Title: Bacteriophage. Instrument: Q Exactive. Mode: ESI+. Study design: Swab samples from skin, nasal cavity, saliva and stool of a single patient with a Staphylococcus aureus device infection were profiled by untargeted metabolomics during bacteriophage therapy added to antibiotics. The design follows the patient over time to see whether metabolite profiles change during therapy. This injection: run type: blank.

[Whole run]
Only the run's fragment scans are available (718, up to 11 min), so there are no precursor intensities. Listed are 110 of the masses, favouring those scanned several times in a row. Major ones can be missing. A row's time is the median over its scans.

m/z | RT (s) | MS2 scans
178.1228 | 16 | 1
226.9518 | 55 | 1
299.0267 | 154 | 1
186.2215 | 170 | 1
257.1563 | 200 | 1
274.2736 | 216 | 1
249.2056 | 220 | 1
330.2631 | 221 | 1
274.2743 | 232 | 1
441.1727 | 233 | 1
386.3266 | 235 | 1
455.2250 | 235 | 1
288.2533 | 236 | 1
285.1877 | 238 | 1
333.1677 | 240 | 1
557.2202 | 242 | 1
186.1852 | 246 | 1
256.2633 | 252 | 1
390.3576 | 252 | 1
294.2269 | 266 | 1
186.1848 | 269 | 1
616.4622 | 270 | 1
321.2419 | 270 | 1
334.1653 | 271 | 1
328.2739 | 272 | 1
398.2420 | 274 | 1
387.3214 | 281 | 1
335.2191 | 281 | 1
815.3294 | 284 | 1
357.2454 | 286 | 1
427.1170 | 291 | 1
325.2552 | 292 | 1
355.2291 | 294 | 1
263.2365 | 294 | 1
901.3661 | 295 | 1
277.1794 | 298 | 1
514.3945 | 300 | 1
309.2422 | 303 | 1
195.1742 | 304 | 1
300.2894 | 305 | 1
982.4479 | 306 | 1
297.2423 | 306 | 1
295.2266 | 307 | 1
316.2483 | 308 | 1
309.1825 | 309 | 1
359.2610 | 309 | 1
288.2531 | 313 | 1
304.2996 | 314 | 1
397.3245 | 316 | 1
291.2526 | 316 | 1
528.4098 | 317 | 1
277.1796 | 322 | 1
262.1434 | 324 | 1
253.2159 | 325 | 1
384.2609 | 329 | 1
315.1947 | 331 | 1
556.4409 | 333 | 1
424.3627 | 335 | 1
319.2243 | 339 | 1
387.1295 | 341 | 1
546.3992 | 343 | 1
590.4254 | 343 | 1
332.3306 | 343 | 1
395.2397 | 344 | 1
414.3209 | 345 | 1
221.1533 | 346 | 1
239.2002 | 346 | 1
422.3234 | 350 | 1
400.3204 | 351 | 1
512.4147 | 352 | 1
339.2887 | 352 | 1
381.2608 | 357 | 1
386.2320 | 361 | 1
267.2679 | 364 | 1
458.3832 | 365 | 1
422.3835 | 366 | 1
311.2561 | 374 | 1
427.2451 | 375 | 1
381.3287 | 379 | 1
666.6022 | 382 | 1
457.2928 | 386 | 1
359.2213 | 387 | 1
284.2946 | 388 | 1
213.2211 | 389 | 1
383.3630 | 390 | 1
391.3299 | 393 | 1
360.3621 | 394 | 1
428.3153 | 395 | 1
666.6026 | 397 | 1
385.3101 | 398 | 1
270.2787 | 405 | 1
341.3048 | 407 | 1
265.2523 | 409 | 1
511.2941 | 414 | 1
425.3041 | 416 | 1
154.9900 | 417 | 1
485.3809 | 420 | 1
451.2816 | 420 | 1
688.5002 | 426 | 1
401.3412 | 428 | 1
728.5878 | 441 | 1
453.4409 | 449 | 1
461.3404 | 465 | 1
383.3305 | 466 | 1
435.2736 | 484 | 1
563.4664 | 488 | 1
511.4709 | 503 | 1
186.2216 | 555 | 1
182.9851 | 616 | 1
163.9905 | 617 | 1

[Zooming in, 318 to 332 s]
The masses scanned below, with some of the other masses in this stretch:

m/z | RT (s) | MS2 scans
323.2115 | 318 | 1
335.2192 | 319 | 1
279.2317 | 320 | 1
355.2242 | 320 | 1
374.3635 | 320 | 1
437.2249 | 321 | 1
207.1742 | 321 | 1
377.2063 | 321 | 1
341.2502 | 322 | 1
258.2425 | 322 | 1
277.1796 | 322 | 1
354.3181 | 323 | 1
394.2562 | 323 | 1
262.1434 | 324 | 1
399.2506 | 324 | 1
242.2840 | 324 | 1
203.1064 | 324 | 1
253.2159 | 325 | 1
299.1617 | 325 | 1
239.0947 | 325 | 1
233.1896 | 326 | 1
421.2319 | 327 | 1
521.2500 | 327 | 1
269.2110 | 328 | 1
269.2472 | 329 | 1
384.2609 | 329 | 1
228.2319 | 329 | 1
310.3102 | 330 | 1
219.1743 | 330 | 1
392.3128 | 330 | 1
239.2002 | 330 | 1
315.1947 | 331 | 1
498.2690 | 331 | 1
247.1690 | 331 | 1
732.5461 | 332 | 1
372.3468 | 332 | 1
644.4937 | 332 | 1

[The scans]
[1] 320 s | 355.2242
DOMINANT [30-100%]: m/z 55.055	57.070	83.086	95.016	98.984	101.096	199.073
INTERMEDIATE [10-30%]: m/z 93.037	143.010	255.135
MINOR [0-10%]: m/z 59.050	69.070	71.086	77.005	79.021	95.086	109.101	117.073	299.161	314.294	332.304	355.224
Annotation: C16H36O6P+; most likely C16H35O6P as [M+H]+. No structure assigned.
Assigned peaks: m/z 355.224 C16H36O6P+ precursor; m/z 299.161 C12H28O6P+ (loss of C4H8); m/z 255.135 C10H24O5P+ (loss of C6H12O); m/z 199.073 C6H16O5P+ (loss of C10H20O); m/z 143.010 C2H8O5P+; m/z 109.101 C8H13+; m/z 101.096 C6H13O+; m/z 98.984 H4O4P+; m/z 95.086 C7H11+; m/z 83.086 C6H11+; m/z 71.086 C5H11+; m/z 69.070 C5H9+; m/z 59.050 C3H7O+; m/z 57.070 C4H9+; m/z 55.055 C4H7+
Chance of each structure for C16H35O6P [M+H]+: CCCCOCCOP(=O)(OCCCC)OCCOCCCC (in silico) 0.21; none of these 0.79

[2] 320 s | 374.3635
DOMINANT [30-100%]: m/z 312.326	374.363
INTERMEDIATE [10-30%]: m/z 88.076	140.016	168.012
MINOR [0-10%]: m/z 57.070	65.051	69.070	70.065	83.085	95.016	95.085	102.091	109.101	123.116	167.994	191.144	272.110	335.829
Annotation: Low-mass fragments fit 123.116 C9H15+, 109.101 C8H13+, 102.091 C5H12NO+, 95.085 C7H11+, 88.076 C4H10NO+, 83.085 C6H11+, 70.065 C4H8N+, 69.070 C5H9+, 57.070 C4H9+.

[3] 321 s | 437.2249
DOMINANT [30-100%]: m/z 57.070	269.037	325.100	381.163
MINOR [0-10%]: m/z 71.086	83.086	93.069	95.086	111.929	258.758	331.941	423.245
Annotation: Losses from the precursor: C4H8 to 381.163. Low-mass fragments fit 95.086 C7H11+, 83.086 C6H11+, 71.086 C5H11+, 57.070 C4H9+.

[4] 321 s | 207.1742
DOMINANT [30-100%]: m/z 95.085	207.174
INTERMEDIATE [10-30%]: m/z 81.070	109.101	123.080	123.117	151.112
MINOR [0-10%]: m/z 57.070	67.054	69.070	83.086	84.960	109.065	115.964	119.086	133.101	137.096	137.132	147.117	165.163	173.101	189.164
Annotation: Ion formula C14H23O+; adduct and structure open.
Assigned peaks: m/z 207.174 C14H23O+ precursor; m/z 189.164 C14H21+ (loss of H2O); m/z 165.163 C12H21+ (loss of C2H2O); m/z 151.112 C10H15O+ (loss of C4H8); m/z 147.117 C11H15+ (loss of C3H8O); m/z 137.132 C10H17+ (loss of C4H6O); m/z 137.096 C9H13O+ (loss of C5H10); m/z 133.101 C10H13+ (loss of C4H10O); m/z 123.117 C9H15+ (loss of C5H8O); m/z 123.080 C8H11O+ (loss of C6H12); m/z 119.086 C9H11+ (loss of C5H12O); m/z 109.101 C8H13+ (loss of C6H10O); m/z 109.065 C7H9O+ (loss of C7H14); m/z 95.085 C7H11+ (loss of C7H12O); m/z 83.086 C6H11+ (loss of C8H12O); m/z 81.070 C6H9+ (loss of C8H14O); m/z 69.070 C5H9+ (loss of C9H14O); m/z 67.054 C5H7+ (loss of C9H16O); m/z 57.070 C4H9+ (loss of C10H14O)

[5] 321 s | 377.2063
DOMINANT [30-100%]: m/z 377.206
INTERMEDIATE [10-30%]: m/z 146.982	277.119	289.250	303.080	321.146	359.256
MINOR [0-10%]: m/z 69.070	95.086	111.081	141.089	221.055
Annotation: Appears at about the same time as scan 1, and the two masses fit one molecule, C16H35O6P, as [M+H]+ there and [M+Na]+ here. That would make the ion C16H35NaO6P+.

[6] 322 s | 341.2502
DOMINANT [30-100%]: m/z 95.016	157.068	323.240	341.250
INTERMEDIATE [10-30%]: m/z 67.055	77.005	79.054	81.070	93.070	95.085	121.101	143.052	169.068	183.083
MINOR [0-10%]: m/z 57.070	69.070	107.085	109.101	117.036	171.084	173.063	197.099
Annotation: Precursor ion composition C20H37O2S+; no structure assigned.
Assigned peaks: m/z 341.250 C20H37O2S+ precursor; m/z 323.240 C20H35OS+ (loss of H2O); m/z 197.099 C11H17OS+ (loss of C9H20O); m/z 183.083 C10H15OS+ (loss of C10H22O); m/z 173.063 C8H13O2S+ (loss of C12H24); m/z 171.084 C9H15OS+ (loss of C11H22O); m/z 169.068 C9H13OS+ (loss of C11H24O); m/z 157.068 C8H13OS+ (loss of C12H24O); m/z 143.052 C7H11OS+ (loss of C13H26O); m/z 121.101 C9H13+; m/z 117.036 C5H9OS+; m/z 109.101 C8H13+; m/z 107.085 C8H11+; m/z 95.085 C7H11+; m/z 95.016 C2H7O2S+; m/z 93.070 C7H9+; m/z 81.070 C6H9+; m/z 79.054 C6H7+; m/z 77.005 C2H5OS+; m/z 69.070 C5H9+; m/z 67.055 C5H7+; m/z 57.070 C4H9+

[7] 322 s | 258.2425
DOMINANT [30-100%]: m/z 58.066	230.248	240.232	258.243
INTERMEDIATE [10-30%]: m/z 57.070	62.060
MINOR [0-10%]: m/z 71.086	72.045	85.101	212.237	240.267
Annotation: C15H32NO2+; most likely C15H31NO2 as [M+H]+. No structure assigned.
Assigned peaks: m/z 258.243 C15H32NO2+ precursor; m/z 240.232 C15H30NO+ (loss of H2O); m/z 230.248 C14H32NO+ (loss of CO); m/z 212.237 C14H30N+ (loss of CH2O2); m/z 72.045 C3H6NO+ (loss of C12H26O); m/z 71.086 C5H11+ (loss of C10H21NO2); m/z 62.060 C2H8NO+ (loss of C13H24O); m/z 58.066 C3H8N+; m/z 57.070 C4H9+
Chance of each structure for C15H31NO2 [M+H]+: CCCCCCCCCCCCN(C=O)CCO (in silico) 0.20; none of these 0.80

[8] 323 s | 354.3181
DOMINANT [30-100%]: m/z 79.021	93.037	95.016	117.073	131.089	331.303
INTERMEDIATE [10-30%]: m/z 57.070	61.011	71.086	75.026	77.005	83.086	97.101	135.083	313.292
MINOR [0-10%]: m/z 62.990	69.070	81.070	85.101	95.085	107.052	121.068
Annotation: Low-mass fragments fit 97.101 C7H13+, 95.085 C7H11+, 85.101 C6H13+, 83.086 C6H11+, 81.070 C6H9+, 71.086 C5H11+, 69.070 C5H9+, 57.070 C4H9+.

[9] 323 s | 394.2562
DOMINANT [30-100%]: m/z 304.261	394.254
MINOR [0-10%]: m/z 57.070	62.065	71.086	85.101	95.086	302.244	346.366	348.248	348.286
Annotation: Ranked ion formulas (unconfirmed): C20H37NNaO5+, score 0.08.

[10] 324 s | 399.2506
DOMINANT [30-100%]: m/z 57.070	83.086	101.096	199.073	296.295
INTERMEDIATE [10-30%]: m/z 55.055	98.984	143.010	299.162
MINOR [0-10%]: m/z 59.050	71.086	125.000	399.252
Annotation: Likely Tri(butoxyethyl)phosphate, CCCCOCCOP(=O)(OCCOCCCC)OCCOCCCC (C18H39O7P, [M+H]+).
Assigned peaks: m/z 399.252 C18H40O7P+ precursor; m/z 299.162 C12H28O6P+ (*OP(=O)(OCCOCCCC)OCCOCCCC); m/z 199.073 C6H16O5P+; m/z 143.010 C2H8O5P+; m/z 125.000 C2H6O4P+; m/z 101.096 C6H13O+ (*CCOCCCC); m/z 98.984 H4O4P+; m/z 83.086 C6H11+; m/z 59.050 C3H7O+; m/z 57.070 C4H9+ (*CCCC); m/z 55.055 C4H7+
Chance of each structure for C18H39O7P [M+H]+: Tri(butoxyethyl)phosphate, CCCCOCCOP(=O)(OCCOCCCC)OCCOCCCC 0.80; tris[2-(2-methylpropoxy)ethyl] phosphate, CC(C)COCCOP(=O)(OCCOCC(C)C)OCCOCC(C)C 0.05; none of these 0.15

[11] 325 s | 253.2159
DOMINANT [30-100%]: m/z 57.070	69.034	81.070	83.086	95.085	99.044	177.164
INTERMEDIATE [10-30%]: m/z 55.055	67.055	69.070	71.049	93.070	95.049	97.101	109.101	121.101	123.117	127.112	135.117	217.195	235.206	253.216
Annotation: C16H29O2+; most likely C16H28O2 as [M+H]+. No structure assigned.
Assigned peaks: m/z 253.216 C16H29O2+ precursor; m/z 235.206 C16H27O+ (loss of H2O); m/z 217.195 C16H25+ (loss of 2 H2O); m/z 177.164 C13H21+ (loss of C3H8O2); m/z 135.117 C10H15+ (loss of C6H14O2); m/z 127.112 C8H15O+ (loss of C8H14O); m/z 123.117 C9H15+ (loss of C7H14O2); m/z 121.101 C9H13+ (loss of C7H16O2); m/z 109.101 C8H13+ (loss of C8H16O2); m/z 99.044 C5H7O2+ (loss of C11H22); m/z 97.101 C7H13+ (loss of C9H16O2); m/z 95.085 C7H11+ (loss of C9H18O2); m/z 95.049 C6H7O+ (loss of C10H22O); m/z 93.070 C7H9+ (loss of C9H20O2); m/z 83.086 C6H11+ (loss of C10H18O2); m/z 81.070 C6H9+ (loss of C10H20O2); m/z 71.049 C4H7O+ (loss of C12H22O); m/z 69.070 C5H9+ (loss of C11H20O2); m/z 69.034 C4H5O+ (loss of C12H24O); m/z 67.055 C5H7+ (loss of C11H22O2); m/z 57.070 C4H9+ (loss of C12H20O2); m/z 55.055 C4H7+ (loss of C12H22O2)

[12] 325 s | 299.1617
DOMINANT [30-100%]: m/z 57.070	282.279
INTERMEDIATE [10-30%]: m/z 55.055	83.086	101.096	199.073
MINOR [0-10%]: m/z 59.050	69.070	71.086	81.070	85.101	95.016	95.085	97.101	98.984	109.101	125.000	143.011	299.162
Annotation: Likely Bis(2-butoxyethyl) hydrogen phosphate, CCCCOCCOP(=O)(O)OCCOCCCC (C12H27O6P, [M+H]+).
Assigned peaks: m/z 299.162 C12H28O6P+ precursor; m/z 199.073 C6H16O5P+ (*OP(=O)(O)OCCOCCCC); m/z 143.011 C2H8O5P+ (loss of C10H20O); m/z 101.096 C6H13O+ (*CCOCCCC); m/z 98.984 H4O4P+; m/z 83.086 C6H11+; m/z 57.070 C4H9+ (*CCCC); m/z 55.055 C4H7+
Chance of each structure for C12H27O6P [M+H]+: Bis(2-butoxyethyl) hydrogen phosphate, CCCCOCCOP(=O)(O)OCCOCCCC 0.83; bis[2-(2-methylpropoxy)ethyl] hydrogen phosphate, CC(C)COCCOP(=O)(O)OCCOCC(C)C 0.05; none of these 0.12

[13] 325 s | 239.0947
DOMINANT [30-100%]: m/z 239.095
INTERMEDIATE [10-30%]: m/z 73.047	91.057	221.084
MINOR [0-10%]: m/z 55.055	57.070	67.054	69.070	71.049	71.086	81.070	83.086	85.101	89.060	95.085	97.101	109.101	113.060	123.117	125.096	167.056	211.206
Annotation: Probably not a sample metabolite as such: magnesium adduct ion, MgC11H19O2S+.

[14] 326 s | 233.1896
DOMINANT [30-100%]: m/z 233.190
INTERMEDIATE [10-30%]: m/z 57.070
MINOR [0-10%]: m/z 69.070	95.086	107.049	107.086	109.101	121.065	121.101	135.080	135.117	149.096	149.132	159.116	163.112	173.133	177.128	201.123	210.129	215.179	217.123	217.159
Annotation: Ion formula C16H25O+; adduct and structure open.
Assigned peaks: m/z 233.190 C16H25O+ precursor; m/z 217.159 C15H21O+ (loss of CH4); m/z 215.179 C16H23+ (loss of H2O); m/z 177.128 C12H17O+ (loss of C4H8); m/z 173.133 C13H17+ (loss of C3H8O); m/z 163.112 C11H15O+ (loss of C5H10); m/z 159.116 C12H15+ (loss of C4H10O); m/z 149.132 C11H17+ (loss of C5H8O); m/z 149.096 C10H13O+ (loss of C6H12); m/z 135.117 C10H15+ (loss of C6H10O); m/z 135.080 C9H11O+ (loss of C7H14); m/z 121.101 C9H13+ (loss of C7H12O); m/z 121.065 C8H9O+ (loss of C8H16); m/z 109.101 C8H13+ (loss of C8H12O); m/z 107.086 C8H11+ (loss of C8H14O); m/z 107.049 C7H7O+ (loss of C9H18); m/z 95.086 C7H11+ (loss of C9H14O); m/z 69.070 C5H9+ (loss of C11H16O); m/z 57.070 C4H9+ (loss of C12H16O)

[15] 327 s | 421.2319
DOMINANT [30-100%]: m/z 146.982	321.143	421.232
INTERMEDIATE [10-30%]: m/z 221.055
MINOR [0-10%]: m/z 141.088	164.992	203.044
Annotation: Comes out with scan 10, and the two masses fit one molecule, C18H39O7P, as [M+H]+ there and [M+Na]+ here. So this ion is probably C18H39NaO7P+.
Assigned peaks: m/z 421.232 C18H39NaO7P+ precursor; m/z 321.143 C12H27NaO6P+ (loss of C6H12O); m/z 221.055 C6H15NaO5P+; m/z 203.044 C6H13NaO4P+; m/z 146.982 C2H5NaO4P+; m/z 141.088 C6H14NaO2+
Chance of each structure for C18H39O7P [M+Na]+: Tri(butoxyethyl)phosphate, CCCCOCCOP(=O)(OCCOCCCC)OCCOCCCC 0.17; none of these 0.83

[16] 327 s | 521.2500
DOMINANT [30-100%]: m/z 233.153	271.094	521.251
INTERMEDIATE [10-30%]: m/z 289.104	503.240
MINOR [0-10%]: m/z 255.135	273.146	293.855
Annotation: Losses from the precursor: H2O to 503.240. Ranked ion formulas (unconfirmed): C29H38NaO7+, score 0.67. The first would be C29H38O7 as [M+Na]+. Under C29H38NaO7+: fragment formulas: 503.240 C29H36NaO6+, 289.104 C14H18NaO5+, 273.146 C15H22NaO3+, 271.094 C14H16NaO4+, 255.135 C15H20NaO2+, 233.153 C15H21O2+.

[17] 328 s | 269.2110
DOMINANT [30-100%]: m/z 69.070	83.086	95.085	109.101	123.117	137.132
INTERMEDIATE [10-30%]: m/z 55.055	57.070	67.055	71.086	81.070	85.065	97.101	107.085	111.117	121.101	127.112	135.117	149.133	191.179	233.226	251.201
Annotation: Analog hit: FA 16:1 | [M+H]+ | delta +13.9793 | +O -H2. Formula C16H28O3, [M+H]+. Probably CH2 oxidized to a carbonyl; the site is not known. The formula is firmer than the structure.
Assigned peaks: m/z 251.201 C16H27O2+ (loss of H2O); m/z 149.133 C11H17+ (loss of C5H12O3); m/z 137.132 C10H17+ (loss of C6H12O3); m/z 135.117 C10H15+ (loss of C6H14O3); m/z 127.112 C8H15O+ (loss of C8H14O2); m/z 123.117 C9H15+ (loss of C7H14O3); m/z 121.101 C9H13+ (loss of C7H16O3); m/z 111.117 C8H15+ (loss of C8H14O3); m/z 109.101 C8H13+ (loss of C8H16O3); m/z 107.085 C8H11+ (loss of C8H18O3); m/z 97.101 C7H13+ (loss of C9H16O3); m/z 95.085 C7H11+ (loss of C9H18O3); m/z 85.065 C5H9O+ (loss of C11H20O2); m/z 83.086 C6H11+ (loss of C10H18O3); m/z 81.070 C6H9+ (loss of C10H20O3); m/z 71.086 C5H11+ (loss of C11H18O3); m/z 69.070 C5H9+; m/z 67.055 C5H7+; m/z 57.070 C4H9+; m/z 55.055 C4H7+

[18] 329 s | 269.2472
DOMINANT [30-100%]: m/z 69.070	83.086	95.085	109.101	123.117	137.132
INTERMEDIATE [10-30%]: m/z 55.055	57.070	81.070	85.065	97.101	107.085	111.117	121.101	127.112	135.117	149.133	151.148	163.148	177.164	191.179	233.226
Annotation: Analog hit: FA 18:1 | [M+H]+ | delta -14.0157 | -CH2. Ion C17H33O2+, neutral C17H32O2. Likely change: one CH2 fewer (demethylated form or lower homolog). Treat the relationship as a lead only.
Assigned peaks: m/z 233.226 C17H29+ (loss of 2 H2O); m/z 191.179 C14H23+; m/z 151.148 C11H19+ (loss of C6H14O2); m/z 137.132 C10H17+ (loss of C7H16O2); m/z 135.117 C10H15+; m/z 127.112 C8H15O+ (loss of C9H18O); m/z 123.117 C9H15+ (loss of C8H18O2); m/z 121.101 C9H13+; m/z 111.117 C8H15+ (loss of C9H18O2); m/z 109.101 C8H13+ (loss of C9H20O2); m/z 107.085 C8H11+; m/z 97.101 C7H13+ (loss of C10H20O2); m/z 95.085 C7H11+ (loss of C10H22O2); m/z 85.065 C5H9O+ (loss of C12H24O); m/z 83.086 C6H11+ (loss of C11H22O2); m/z 81.070 C6H9+ (loss of C11H24O2); m/z 69.070 C5H9+; m/z 57.070 C4H9+; m/z 55.055 C4H7+

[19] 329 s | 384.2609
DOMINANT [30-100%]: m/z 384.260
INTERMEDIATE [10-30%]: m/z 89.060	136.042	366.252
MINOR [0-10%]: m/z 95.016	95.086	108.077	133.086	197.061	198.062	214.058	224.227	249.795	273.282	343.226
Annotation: Low-mass fragments fit 133.086 C6H13O3+, 95.086 C7H11+, 89.060 C4H9O2+. Often a marker: 133.086 (polyethylene glycol unit), 89.060 (polyethylene glycol unit); isomers are possible.

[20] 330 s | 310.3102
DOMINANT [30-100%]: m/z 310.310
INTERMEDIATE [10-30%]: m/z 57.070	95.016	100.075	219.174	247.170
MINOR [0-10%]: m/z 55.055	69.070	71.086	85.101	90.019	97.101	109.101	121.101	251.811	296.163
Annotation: Tentative composition C20H40NO+.

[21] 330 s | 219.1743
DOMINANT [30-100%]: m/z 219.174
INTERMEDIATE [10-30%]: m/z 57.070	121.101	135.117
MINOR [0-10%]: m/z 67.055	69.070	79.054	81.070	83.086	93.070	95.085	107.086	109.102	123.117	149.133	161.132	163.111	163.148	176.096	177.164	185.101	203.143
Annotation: Ion formula C15H23O+; adduct and structure open.
Assigned peaks: m/z 219.174 C15H23O+ precursor; m/z 203.143 C14H19O+ (loss of CH4); m/z 177.164 C13H21+ (loss of C2H2O); m/z 163.148 C12H19+ (loss of C3H4O); m/z 163.111 C11H15O+ (loss of C4H8); m/z 161.132 C12H17+ (loss of C3H6O); m/z 149.133 C11H17+ (loss of C4H6O); m/z 135.117 C10H15+ (loss of C5H8O); m/z 123.117 C9H15+ (loss of C6H8O); m/z 121.101 C9H13+ (loss of C6H10O); m/z 109.102 C8H13+ (loss of C7H10O); m/z 107.086 C8H11+ (loss of C7H12O); m/z 95.085 C7H11+ (loss of C8H12O); m/z 93.070 C7H9+ (loss of C8H14O); m/z 83.086 C6H11+ (loss of C9H12O); m/z 81.070 C6H9+ (loss of C9H14O); m/z 79.054 C6H7+ (loss of C9H16O); m/z 69.070 C5H9+ (loss of C10H14O); m/z 67.055 C5H7+ (loss of C10H16O); m/z 57.070 C4H9+ (loss of C11H14O)

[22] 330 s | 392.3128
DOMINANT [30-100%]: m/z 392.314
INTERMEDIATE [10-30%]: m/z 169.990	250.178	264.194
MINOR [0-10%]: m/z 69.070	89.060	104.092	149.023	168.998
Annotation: Tentative composition C22H43NNaO3+.
Assigned peaks: m/z 392.314 C22H43NNaO3+ precursor; m/z 264.194 C14H27NNaO2+ (loss of C8H16O); m/z 250.178 C13H25NNaO2+ (loss of C9H18O); m/z 69.070 C5H9+
Chance of each structure for C22H43NO3 [M+Na]+: Leu-C16:0, CCCCCCCCCCCCCCCC(=O)NC(CC(C)C)C(=O)O 0.12; C=CC(C)(CC(C)(C)CC(C)(C)OCCC(C)(C)OC(C)C)C(=O)NC 0.04; none of these 0.84

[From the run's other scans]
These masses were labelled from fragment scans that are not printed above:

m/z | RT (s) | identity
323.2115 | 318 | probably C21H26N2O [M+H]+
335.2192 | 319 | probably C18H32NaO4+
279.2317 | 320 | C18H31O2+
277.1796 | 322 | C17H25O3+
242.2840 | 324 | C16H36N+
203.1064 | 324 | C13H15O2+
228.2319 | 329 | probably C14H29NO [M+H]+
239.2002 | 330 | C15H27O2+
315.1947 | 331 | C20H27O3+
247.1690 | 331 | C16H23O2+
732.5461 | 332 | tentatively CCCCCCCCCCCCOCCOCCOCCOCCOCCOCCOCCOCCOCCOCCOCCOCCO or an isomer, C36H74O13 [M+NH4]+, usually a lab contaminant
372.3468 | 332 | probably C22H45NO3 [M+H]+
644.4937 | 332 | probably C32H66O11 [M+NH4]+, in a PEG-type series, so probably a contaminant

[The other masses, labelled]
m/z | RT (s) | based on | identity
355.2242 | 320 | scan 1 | probably C16H35O6P [M+H]+
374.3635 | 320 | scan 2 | no label
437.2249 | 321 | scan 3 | no label
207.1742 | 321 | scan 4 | C14H23O+
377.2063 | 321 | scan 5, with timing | probably [M+Na]+ of the molecule that gives 355.2242 (C16H35O6P)
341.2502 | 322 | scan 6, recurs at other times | C20H37O2S+ (perhaps background, or a peak's tail)
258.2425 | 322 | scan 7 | probably C15H31NO2 [M+H]+
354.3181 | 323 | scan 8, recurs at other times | no label (perhaps background, or a peak's tail)
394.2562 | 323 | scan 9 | no label
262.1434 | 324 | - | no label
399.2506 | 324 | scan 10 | likely Tri(butoxyethyl)phosphate, C18H39O7P [M+H]+, usually a lab contaminant
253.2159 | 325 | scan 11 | probably C16H28O2 [M+H]+
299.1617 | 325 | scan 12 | likely Bis(2-butoxyethyl) hydrogen phosphate, C12H27O6P [M+H]+, usually a lab contaminant
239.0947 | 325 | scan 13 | probably a magnesium adduct ion
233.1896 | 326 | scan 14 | C16H25O+
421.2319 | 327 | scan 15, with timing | probably [M+Na]+ of the molecule that gives 399.2506 (likely Tri(butoxyethyl)phosphate), usually a lab contaminant
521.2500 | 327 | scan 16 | no label
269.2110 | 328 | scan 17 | probably C16H28O3 [M+H]+
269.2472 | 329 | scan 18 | probably C17H32O2 [M+H]+
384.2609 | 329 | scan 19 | no label
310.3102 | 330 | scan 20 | tentatively C20H40NO+
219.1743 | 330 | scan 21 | C15H23O+
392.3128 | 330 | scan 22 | tentatively C22H43NNaO3+
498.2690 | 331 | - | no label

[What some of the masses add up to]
- At 320 s, 2 masses probably come from one molecule, C16H35O6P: 355.2242 [M+H]+ and 377.2063 [M+Na]+.
- At 324 s, 2 masses probably come from one molecule, likely Tri(butoxyethyl)phosphate (C18H39O7P), usually a lab contaminant: 399.2506 [M+H]+ and 421.2319 [M+Na]+.